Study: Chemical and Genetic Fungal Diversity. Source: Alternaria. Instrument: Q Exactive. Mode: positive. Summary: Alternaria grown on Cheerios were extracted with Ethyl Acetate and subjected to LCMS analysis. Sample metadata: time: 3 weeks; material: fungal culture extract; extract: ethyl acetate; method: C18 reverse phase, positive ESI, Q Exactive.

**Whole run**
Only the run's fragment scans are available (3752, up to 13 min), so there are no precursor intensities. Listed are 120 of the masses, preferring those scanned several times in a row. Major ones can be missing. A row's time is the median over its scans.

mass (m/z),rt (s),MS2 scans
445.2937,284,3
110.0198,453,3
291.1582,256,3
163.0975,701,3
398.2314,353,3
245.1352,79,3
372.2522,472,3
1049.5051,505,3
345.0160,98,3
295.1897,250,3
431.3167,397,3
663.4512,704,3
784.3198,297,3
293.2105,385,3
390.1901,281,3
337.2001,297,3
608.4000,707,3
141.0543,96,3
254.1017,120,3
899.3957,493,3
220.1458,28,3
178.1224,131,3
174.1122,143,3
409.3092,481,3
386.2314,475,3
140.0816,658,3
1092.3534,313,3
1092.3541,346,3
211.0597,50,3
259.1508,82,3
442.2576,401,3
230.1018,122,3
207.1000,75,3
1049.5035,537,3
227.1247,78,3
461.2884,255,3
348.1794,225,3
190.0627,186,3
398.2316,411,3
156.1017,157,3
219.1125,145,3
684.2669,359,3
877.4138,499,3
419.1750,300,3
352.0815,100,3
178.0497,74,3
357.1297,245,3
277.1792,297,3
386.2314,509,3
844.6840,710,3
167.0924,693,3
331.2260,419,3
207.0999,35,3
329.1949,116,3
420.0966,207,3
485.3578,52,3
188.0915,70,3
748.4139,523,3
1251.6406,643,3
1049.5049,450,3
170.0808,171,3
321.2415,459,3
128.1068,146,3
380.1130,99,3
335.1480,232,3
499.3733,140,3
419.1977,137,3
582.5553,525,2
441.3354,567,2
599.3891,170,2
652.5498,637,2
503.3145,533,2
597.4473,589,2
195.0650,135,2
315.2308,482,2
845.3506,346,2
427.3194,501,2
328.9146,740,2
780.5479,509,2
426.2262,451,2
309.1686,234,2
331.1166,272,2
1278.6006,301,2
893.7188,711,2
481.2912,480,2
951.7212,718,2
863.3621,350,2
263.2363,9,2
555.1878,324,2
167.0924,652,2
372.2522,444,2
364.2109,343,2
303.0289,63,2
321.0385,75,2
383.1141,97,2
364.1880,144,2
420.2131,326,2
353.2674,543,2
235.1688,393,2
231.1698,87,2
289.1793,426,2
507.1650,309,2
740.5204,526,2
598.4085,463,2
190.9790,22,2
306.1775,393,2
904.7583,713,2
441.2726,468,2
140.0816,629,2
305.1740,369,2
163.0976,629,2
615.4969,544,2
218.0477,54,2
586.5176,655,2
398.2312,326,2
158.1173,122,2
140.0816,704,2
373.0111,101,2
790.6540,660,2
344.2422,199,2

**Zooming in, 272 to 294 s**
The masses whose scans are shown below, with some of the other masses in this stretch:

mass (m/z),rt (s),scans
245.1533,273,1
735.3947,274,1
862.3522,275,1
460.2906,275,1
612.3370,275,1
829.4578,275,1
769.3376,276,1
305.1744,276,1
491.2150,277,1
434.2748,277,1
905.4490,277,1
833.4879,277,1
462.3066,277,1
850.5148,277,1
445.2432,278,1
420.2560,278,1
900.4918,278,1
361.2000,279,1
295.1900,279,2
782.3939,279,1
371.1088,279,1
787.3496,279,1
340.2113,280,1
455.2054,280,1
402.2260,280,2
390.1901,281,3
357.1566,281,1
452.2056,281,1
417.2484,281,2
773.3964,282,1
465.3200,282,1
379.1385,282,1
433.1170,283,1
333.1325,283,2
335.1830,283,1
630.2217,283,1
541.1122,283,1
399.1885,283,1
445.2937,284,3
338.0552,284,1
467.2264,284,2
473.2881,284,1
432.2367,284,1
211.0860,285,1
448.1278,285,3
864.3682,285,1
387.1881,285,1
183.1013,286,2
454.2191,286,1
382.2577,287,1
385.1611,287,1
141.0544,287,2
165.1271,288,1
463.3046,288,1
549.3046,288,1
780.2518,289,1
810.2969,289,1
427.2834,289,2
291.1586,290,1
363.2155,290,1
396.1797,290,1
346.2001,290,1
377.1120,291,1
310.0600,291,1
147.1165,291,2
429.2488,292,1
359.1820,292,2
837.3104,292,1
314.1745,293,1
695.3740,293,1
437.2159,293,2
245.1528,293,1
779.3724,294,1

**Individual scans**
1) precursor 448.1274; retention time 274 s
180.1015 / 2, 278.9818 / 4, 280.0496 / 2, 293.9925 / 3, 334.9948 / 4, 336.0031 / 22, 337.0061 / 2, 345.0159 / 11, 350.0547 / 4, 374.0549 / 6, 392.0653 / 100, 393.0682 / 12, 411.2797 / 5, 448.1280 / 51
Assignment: Likely metal adduct ion. (p = 0.50)

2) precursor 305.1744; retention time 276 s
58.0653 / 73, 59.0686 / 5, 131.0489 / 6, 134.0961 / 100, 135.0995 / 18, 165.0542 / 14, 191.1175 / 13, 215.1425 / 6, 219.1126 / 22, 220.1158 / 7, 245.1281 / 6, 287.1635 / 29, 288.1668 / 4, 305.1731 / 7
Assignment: Tentative composition C18H25O4+. A better scan would help confirm this. Much of the strong signal is not assigned to this ion.

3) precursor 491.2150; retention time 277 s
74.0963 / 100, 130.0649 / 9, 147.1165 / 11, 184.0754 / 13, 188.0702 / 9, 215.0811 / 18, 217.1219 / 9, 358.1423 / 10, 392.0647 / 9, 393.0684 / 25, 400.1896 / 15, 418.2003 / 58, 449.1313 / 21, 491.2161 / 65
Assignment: Likely metal adduct ion. (p = 0.56)

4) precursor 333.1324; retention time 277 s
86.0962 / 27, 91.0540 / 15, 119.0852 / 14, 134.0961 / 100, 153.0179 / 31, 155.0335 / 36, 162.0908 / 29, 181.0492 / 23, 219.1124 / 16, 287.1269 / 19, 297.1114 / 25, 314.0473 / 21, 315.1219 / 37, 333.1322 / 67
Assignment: Losses from the precursor: H2O to 315.1219, 2 H2O to 297.1114, CH2O2 to 287.1269. By mass alone: 155.0335 C7H7O4+, 134.0961 C9H12N+, 119.0852 C9H11+, 91.0540 C7H7+, 86.0962 C5H12N+. Often a marker: 86.0962 (leucine or isoleucine immonium); isomers are possible.

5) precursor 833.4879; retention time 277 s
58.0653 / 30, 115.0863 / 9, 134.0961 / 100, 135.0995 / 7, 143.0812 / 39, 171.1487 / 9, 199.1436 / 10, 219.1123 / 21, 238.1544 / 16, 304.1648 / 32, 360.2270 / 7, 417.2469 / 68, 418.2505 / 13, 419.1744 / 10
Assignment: Tentative composition C44H65N8O8+. (p = 0.54).
Peak assignments: 419.1744 C28H23N2O2+; 417.2469 C21H37O8+; 360.2270 C20H30N3O3+; 304.1648 C16H22N3O3+; 238.1544 C12H20N3O2+; 219.1123 C12H15N2O2+; 199.1436 C10H19N2O2+; 171.1487 C9H19N2O+; 143.0812 C6H11N2O2+; 134.0961 C9H12N+; 115.0863 C5H11N2O+; 58.0653 C3H8N+

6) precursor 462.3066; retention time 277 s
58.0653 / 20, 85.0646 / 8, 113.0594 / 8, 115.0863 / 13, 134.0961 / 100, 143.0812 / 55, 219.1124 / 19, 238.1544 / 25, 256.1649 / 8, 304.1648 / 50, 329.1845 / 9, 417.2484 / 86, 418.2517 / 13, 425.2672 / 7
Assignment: Losses from the precursor: C2H7N to 417.2484. By mass alone: 143.0812 C6H11N2O2+, 134.0961 C9H12N+, 115.0863 C5H11N2O+, 113.0594 C6H9O2+, 85.0646 C5H9O+, 58.0653 C3H8N+. Ranked ion formulas (unconfirmed): C24H40N5O4+ 0.14.

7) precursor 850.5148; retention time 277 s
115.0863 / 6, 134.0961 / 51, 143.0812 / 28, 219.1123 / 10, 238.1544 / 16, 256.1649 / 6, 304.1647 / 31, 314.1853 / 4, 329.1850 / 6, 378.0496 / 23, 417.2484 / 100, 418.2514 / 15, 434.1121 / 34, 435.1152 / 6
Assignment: C44H68N9O8+; most likely C22H32N4O4 as [2M+NH4]+. No structure assigned. This ion alone may not settle the call. (p = 0.73).
Peak assignments: 434.1121 C26H16N3O4+; 329.1850 C19H25N2O3+; 304.1647 C16H22N3O3+; 256.1649 C12H22N3O3+; 238.1544 C12H20N3O2+; 219.1123 C12H15N2O2+; 143.0812 C6H11N2O2+; 134.0961 C9H12N+; 115.0863 C5H11N2O+

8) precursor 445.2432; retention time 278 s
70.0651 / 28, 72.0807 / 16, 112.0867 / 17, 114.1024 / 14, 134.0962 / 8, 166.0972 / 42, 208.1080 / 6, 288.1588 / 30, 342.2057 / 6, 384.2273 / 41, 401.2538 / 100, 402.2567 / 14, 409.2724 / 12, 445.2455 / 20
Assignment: Tentative composition C23H33N4O5+. (p = 0.59).
Peak assignments: 445.2455 C23H33N4O5+ precursor; 401.2538 C22H33N4O3+; 384.2273 C22H30N3O3+; 342.2057 C21H28NO3+; 288.1588 C17H22NO3+; 208.1080 C10H14N3O2+; 166.0972 C8H12N3O+; 134.0962 C9H12N+; 114.1024 C5H12N3+; 112.0867 C5H10N3+; 72.0807 C4H10N+; 70.0651 C4H8N+

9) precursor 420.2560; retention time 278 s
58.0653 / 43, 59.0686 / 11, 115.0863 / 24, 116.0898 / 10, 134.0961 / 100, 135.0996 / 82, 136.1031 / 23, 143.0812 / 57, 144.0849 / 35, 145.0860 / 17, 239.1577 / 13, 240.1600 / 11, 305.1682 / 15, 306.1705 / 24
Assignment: By mass alone: 143.0812 C6H11N2O2+, 134.0961 C9H12N+, 115.0863 C5H11N2O+, 58.0653 C3H8N+.

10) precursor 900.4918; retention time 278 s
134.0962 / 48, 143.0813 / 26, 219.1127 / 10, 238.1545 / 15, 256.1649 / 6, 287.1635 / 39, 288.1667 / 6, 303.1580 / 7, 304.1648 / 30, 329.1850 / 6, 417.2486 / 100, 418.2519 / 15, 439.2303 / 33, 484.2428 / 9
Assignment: By mass alone: 143.0813 C6H11N2O2+, 134.0962 C9H12N+.

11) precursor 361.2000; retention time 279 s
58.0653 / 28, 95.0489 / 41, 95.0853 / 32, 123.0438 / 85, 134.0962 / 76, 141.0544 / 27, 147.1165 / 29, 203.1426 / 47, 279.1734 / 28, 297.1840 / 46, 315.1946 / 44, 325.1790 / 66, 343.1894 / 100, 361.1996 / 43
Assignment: C21H29O5+; most likely C21H28O5 as [M+H]+. No structure assigned. (p = 0.89).
Peak assignments: 361.1996 C21H29O5+ precursor; 343.1894 C21H27O4+; 325.1790 C21H25O3+; 315.1946 C20H27O3+; 297.1840 C20H25O2+; 279.1734 C20H23O+; 203.1426 C14H19O+; 147.1165 C11H15+; 141.0544 C7H9O3+; 123.0438 C7H7O2+; 95.0853 C7H11+; 95.0489 C6H7O+

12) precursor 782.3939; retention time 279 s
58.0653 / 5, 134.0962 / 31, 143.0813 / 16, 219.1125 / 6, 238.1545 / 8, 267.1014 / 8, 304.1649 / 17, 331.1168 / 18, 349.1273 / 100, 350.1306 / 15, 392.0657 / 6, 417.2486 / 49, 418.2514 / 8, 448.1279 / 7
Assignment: By mass alone: 143.0813 C6H11N2O2+, 134.0962 C9H12N+, 58.0653 C3H8N+.

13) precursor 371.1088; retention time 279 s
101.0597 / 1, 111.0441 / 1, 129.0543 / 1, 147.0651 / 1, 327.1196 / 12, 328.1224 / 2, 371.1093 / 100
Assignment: C18H20NaO7+; most likely C18H20O7 as [M+Na]+. No structure assigned. A better scan would help confirm this. (p = 0.90).
Peak assignments: 371.1093 C18H20NaO7+ precursor; 327.1196 C17H20NaO5+; 147.0651 C6H11O4+; 129.0543 C6H9O3+; 111.0441 C6H7O2+; 101.0597 C5H9O2+

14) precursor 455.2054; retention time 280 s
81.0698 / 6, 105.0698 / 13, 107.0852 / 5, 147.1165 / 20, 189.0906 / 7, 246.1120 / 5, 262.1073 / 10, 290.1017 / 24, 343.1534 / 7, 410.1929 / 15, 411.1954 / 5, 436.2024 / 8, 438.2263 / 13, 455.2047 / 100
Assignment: By mass alone: 147.1165 C11H15+, 107.0852 C8H11+, 105.0698 C8H9+, 81.0698 C6H9+.

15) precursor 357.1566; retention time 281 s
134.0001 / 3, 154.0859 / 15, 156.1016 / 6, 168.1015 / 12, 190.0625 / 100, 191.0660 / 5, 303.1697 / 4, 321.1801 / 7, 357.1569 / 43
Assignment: By mass alone: 168.1015 C9H14NO2+, 156.1016 C8H14NO2+, 154.0859 C8H12NO2+. Ranked ion formulas (unconfirmed): C16H26N2O5P+ 0.34.

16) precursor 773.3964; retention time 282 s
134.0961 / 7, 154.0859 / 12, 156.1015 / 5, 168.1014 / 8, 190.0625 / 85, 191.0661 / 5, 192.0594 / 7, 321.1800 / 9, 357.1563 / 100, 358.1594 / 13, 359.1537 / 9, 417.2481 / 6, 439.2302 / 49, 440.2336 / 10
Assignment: By mass alone: 154.0859 C8H12NO2+, 134.0961 C9H12N+.

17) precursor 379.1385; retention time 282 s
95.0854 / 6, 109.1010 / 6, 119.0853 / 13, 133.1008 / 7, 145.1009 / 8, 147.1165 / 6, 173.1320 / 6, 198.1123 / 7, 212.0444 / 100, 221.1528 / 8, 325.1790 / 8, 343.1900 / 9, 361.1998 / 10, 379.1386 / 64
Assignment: By mass alone: 173.1320 C13H17+, 147.1165 C11H15+, 145.1009 C11H13+, 133.1008 C10H13+, 119.0853 C9H11+, 109.1010 C8H13+, 95.0854 C7H11+.

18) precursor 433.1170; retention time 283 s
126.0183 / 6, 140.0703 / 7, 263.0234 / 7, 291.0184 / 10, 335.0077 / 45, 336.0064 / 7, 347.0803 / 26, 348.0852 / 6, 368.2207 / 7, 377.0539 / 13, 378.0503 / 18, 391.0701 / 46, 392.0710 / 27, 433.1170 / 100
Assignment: Losses from the precursor: C3H6 to 391.0701, C4H8 to 377.0539. By mass alone: 140.0703 C7H10NO2+, 126.0183 C5H4NO3+.

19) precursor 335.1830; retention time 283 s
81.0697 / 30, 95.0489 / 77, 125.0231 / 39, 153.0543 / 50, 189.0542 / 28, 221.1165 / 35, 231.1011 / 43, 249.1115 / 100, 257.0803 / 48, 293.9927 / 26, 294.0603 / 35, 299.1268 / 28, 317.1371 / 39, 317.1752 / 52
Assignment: Tentative composition C19H27O5+. A better scan would help confirm this. (p = 0.71).
Peak assignments: 249.1115 C14H17O4+; 231.1011 C14H15O3+; 221.1165 C13H17O3+; 189.0542 C11H9O3+; 153.0543 C8H9O3+; 125.0231 C6H5O3+; 95.0489 C6H7O+; 81.0697 C6H9+

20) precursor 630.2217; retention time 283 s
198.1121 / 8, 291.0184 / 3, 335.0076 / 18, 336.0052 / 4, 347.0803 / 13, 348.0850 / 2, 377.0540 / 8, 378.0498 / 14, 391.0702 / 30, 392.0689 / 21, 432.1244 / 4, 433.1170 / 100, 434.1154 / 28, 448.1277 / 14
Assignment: Ranked ion formulas (unconfirmed): C37H32N3O7+ 0.14.

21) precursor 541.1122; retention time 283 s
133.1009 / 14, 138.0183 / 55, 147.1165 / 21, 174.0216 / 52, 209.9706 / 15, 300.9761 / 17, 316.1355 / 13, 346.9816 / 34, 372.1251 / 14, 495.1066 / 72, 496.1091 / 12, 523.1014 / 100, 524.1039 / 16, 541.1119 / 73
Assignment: Losses from the precursor: H2O to 523.1014, CH2O2 to 495.1066. By mass alone: 147.1165 C11H15+, 133.1009 C10H13+.

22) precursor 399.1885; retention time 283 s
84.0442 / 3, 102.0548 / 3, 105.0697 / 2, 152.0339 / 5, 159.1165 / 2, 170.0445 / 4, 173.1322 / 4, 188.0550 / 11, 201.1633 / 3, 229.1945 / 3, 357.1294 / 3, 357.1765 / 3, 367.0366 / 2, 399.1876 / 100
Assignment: By mass alone: 173.1322 C13H17+, 170.0445 C7H8NO4+, 159.1165 C12H15+, 105.0697 C8H9+, 102.0548 C4H8NO2+, 84.0442 C4H6NO+. Often a marker: 84.0442 (glutamate or glutamine fragment); isomers are possible.

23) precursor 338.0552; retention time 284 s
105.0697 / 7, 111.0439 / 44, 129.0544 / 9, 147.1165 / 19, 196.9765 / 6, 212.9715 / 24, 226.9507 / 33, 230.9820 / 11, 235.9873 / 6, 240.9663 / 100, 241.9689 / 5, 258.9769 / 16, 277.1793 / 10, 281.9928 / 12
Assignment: Likely inorganic or metal-containing ion. A better scan would help confirm this. (p = 0.78)

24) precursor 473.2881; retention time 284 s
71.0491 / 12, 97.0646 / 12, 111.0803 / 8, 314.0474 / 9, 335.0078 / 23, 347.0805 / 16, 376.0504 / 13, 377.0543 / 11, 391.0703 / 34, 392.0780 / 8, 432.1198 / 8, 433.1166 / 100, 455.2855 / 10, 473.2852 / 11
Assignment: Tentative composition C28H41O6+. A better scan would help confirm this. Much of the strong signal is not assigned to this ion.

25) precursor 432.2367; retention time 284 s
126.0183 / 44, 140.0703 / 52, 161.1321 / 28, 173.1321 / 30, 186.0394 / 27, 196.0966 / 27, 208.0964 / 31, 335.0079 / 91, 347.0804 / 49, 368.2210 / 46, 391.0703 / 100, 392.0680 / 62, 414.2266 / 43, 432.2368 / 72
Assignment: Tentative composition C24H34NO6+. A better scan would help confirm this. (p = 0.71).
Peak assignments: 432.2368 C24H34NO6+ precursor; 414.2266 C24H32NO5+; 368.2210 C23H30NO3+; 208.0964 C11H14NO3+; 196.0966 C10H14NO3+; 186.0394 C7H8NO5+; 173.1321 C13H17+; 161.1321 C12H17+; 140.0703 C7H10NO2+; 126.0183 C5H4NO3+

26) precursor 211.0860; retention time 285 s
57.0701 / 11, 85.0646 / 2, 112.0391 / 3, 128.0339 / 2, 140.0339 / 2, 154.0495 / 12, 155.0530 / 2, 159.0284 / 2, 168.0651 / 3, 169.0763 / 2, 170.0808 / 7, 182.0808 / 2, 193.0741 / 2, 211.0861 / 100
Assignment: Tentative composition C13H11N2O+. The call may need more than this one scan.

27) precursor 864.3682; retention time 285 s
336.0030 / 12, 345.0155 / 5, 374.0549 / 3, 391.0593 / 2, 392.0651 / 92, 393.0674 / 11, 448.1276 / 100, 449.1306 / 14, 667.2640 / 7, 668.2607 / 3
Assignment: Tentative composition C48H54N3O12+. This ion alone may not settle the call. (p = 0.66).
Peak assignments: 667.2640 C38H39N2O9+; 448.1276 C27H18N3O4+

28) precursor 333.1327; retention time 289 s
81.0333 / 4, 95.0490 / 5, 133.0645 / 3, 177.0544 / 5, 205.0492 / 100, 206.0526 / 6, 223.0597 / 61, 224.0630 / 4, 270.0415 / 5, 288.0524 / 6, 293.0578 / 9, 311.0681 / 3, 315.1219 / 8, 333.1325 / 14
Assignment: The ion is C18H21O6+. (p = 0.96).
Peak assignments: 333.1325 C18H21O6+ precursor; 315.1219 C18H19O5+; 223.0597 C11H11O5+; 205.0492 C11H9O4+; 177.0544 C10H9O3+; 95.0490 C6H7O+

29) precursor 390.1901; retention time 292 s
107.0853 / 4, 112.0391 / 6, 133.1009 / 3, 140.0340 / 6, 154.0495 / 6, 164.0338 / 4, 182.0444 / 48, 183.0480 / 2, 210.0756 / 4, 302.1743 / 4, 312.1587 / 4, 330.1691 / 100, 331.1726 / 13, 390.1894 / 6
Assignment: C21H28NO6+; most likely C21H27NO6 as [M+H]+. No structure assigned. (p = 0.91).
Peak assignments: 390.1894 C21H28NO6+ precursor; 330.1691 C19H24NO4+; 302.1743 C18H24NO3+; 182.0444 C8H8NO4+; 154.0495 C7H8NO3+; 140.0340 C6H6NO3+; 112.0391 C5H6NO2+

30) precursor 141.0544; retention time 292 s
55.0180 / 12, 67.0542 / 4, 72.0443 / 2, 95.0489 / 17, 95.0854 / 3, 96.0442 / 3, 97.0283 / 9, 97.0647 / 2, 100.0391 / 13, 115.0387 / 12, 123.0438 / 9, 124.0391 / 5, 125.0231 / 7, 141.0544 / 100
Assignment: The ion is C7H9O3+. (p = 1.00).
Peak assignments: 141.0544 C7H9O3+ precursor; 125.0231 C6H5O3+; 123.0438 C7H7O2+; 115.0387 C5H7O3+; 97.0647 C6H9O+; 97.0283 C5H5O2+; 95.0489 C6H7O+; 67.0542 C5H7+; 55.0180 C3H3O+

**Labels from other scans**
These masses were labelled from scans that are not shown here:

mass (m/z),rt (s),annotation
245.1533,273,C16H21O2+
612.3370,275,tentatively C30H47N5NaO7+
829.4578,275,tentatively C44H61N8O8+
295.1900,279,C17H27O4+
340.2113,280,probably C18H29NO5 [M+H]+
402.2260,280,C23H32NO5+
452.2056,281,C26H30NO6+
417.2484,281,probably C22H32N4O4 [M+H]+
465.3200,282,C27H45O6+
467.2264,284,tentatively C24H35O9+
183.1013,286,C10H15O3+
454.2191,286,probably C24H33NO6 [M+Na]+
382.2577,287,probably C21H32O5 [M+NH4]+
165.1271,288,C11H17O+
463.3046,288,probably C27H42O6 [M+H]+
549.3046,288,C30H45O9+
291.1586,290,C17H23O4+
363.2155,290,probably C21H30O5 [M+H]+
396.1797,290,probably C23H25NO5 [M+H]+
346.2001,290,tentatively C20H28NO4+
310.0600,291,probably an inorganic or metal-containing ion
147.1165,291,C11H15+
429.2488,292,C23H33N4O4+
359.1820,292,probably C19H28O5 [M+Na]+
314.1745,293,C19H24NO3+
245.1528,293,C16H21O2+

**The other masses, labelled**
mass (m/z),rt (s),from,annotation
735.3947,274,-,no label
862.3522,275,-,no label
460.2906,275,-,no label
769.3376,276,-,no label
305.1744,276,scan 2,tentatively C18H25O4+ (the spectrum may be mixed)
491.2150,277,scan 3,probably a metal adduct ion
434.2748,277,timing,probably [M+NH4]+ of the molecule that gives 417.2484 (C22H32N4O4)
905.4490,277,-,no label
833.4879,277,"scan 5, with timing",probably [2M+H]+ of the molecule that gives 417.2484 (C22H32N4O4)
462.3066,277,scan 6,no label
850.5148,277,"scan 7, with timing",probably [2M+NH4]+ of the molecule that gives 417.2484 (C22H32N4O4)
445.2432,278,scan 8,tentatively C23H33N4O5+
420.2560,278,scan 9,no label
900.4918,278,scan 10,no label
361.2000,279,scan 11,probably C21H28O5 [M+H]+
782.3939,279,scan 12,no label
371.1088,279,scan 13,probably C18H20O7 [M+Na]+
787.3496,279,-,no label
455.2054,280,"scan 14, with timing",probably [M+K]+ of the molecule that gives 417.2484 (C22H32N4O4)
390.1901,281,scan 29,probably C21H27NO6 [M+H]+
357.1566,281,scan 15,no label
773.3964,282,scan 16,no label
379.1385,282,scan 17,no label
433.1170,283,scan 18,no label
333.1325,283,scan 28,C18H21O6+
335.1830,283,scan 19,tentatively C19H27O5+
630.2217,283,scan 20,no label
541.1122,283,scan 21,no label
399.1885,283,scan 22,no label
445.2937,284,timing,probably [M+H-H2O]+ of the molecule that gives 463.3046 (C27H42O6)
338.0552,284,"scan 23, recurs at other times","probably an inorganic or metal-containing ion (perhaps background, or a peak's tail)"
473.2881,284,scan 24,tentatively C28H41O6+ (the spectrum may be mixed)
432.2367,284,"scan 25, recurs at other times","tentatively C24H34NO6+ (perhaps background, or a peak's tail)"
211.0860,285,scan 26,tentatively C13H11N2O+
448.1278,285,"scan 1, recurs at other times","probably a metal adduct ion (perhaps background, or a peak's tail)"
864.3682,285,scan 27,tentatively C48H54N3O12+
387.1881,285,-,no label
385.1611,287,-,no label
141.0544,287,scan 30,C7H9O3+
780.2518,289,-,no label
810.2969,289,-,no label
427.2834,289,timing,probably [M+H-2H2O]+ of the molecule that gives 463.3046 (C27H42O6)
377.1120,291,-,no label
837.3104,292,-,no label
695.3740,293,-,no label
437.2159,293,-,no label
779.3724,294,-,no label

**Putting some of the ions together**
- At 281 s, 5 masses probably come from one molecule, C22H32N4O4: 417.2484 [M+H]+, 434.2748 [M+NH4]+, 455.2054 [M+K]+, 833.4879 [2M+H]+ and 850.5148 [2M+NH4]+.
- At 288 s, 3 masses probably come from one molecule, C27H42O6: 463.3046 [M+H]+, 445.2937 [M+H-H2O]+ and 427.2834 [M+H-2H2O]+.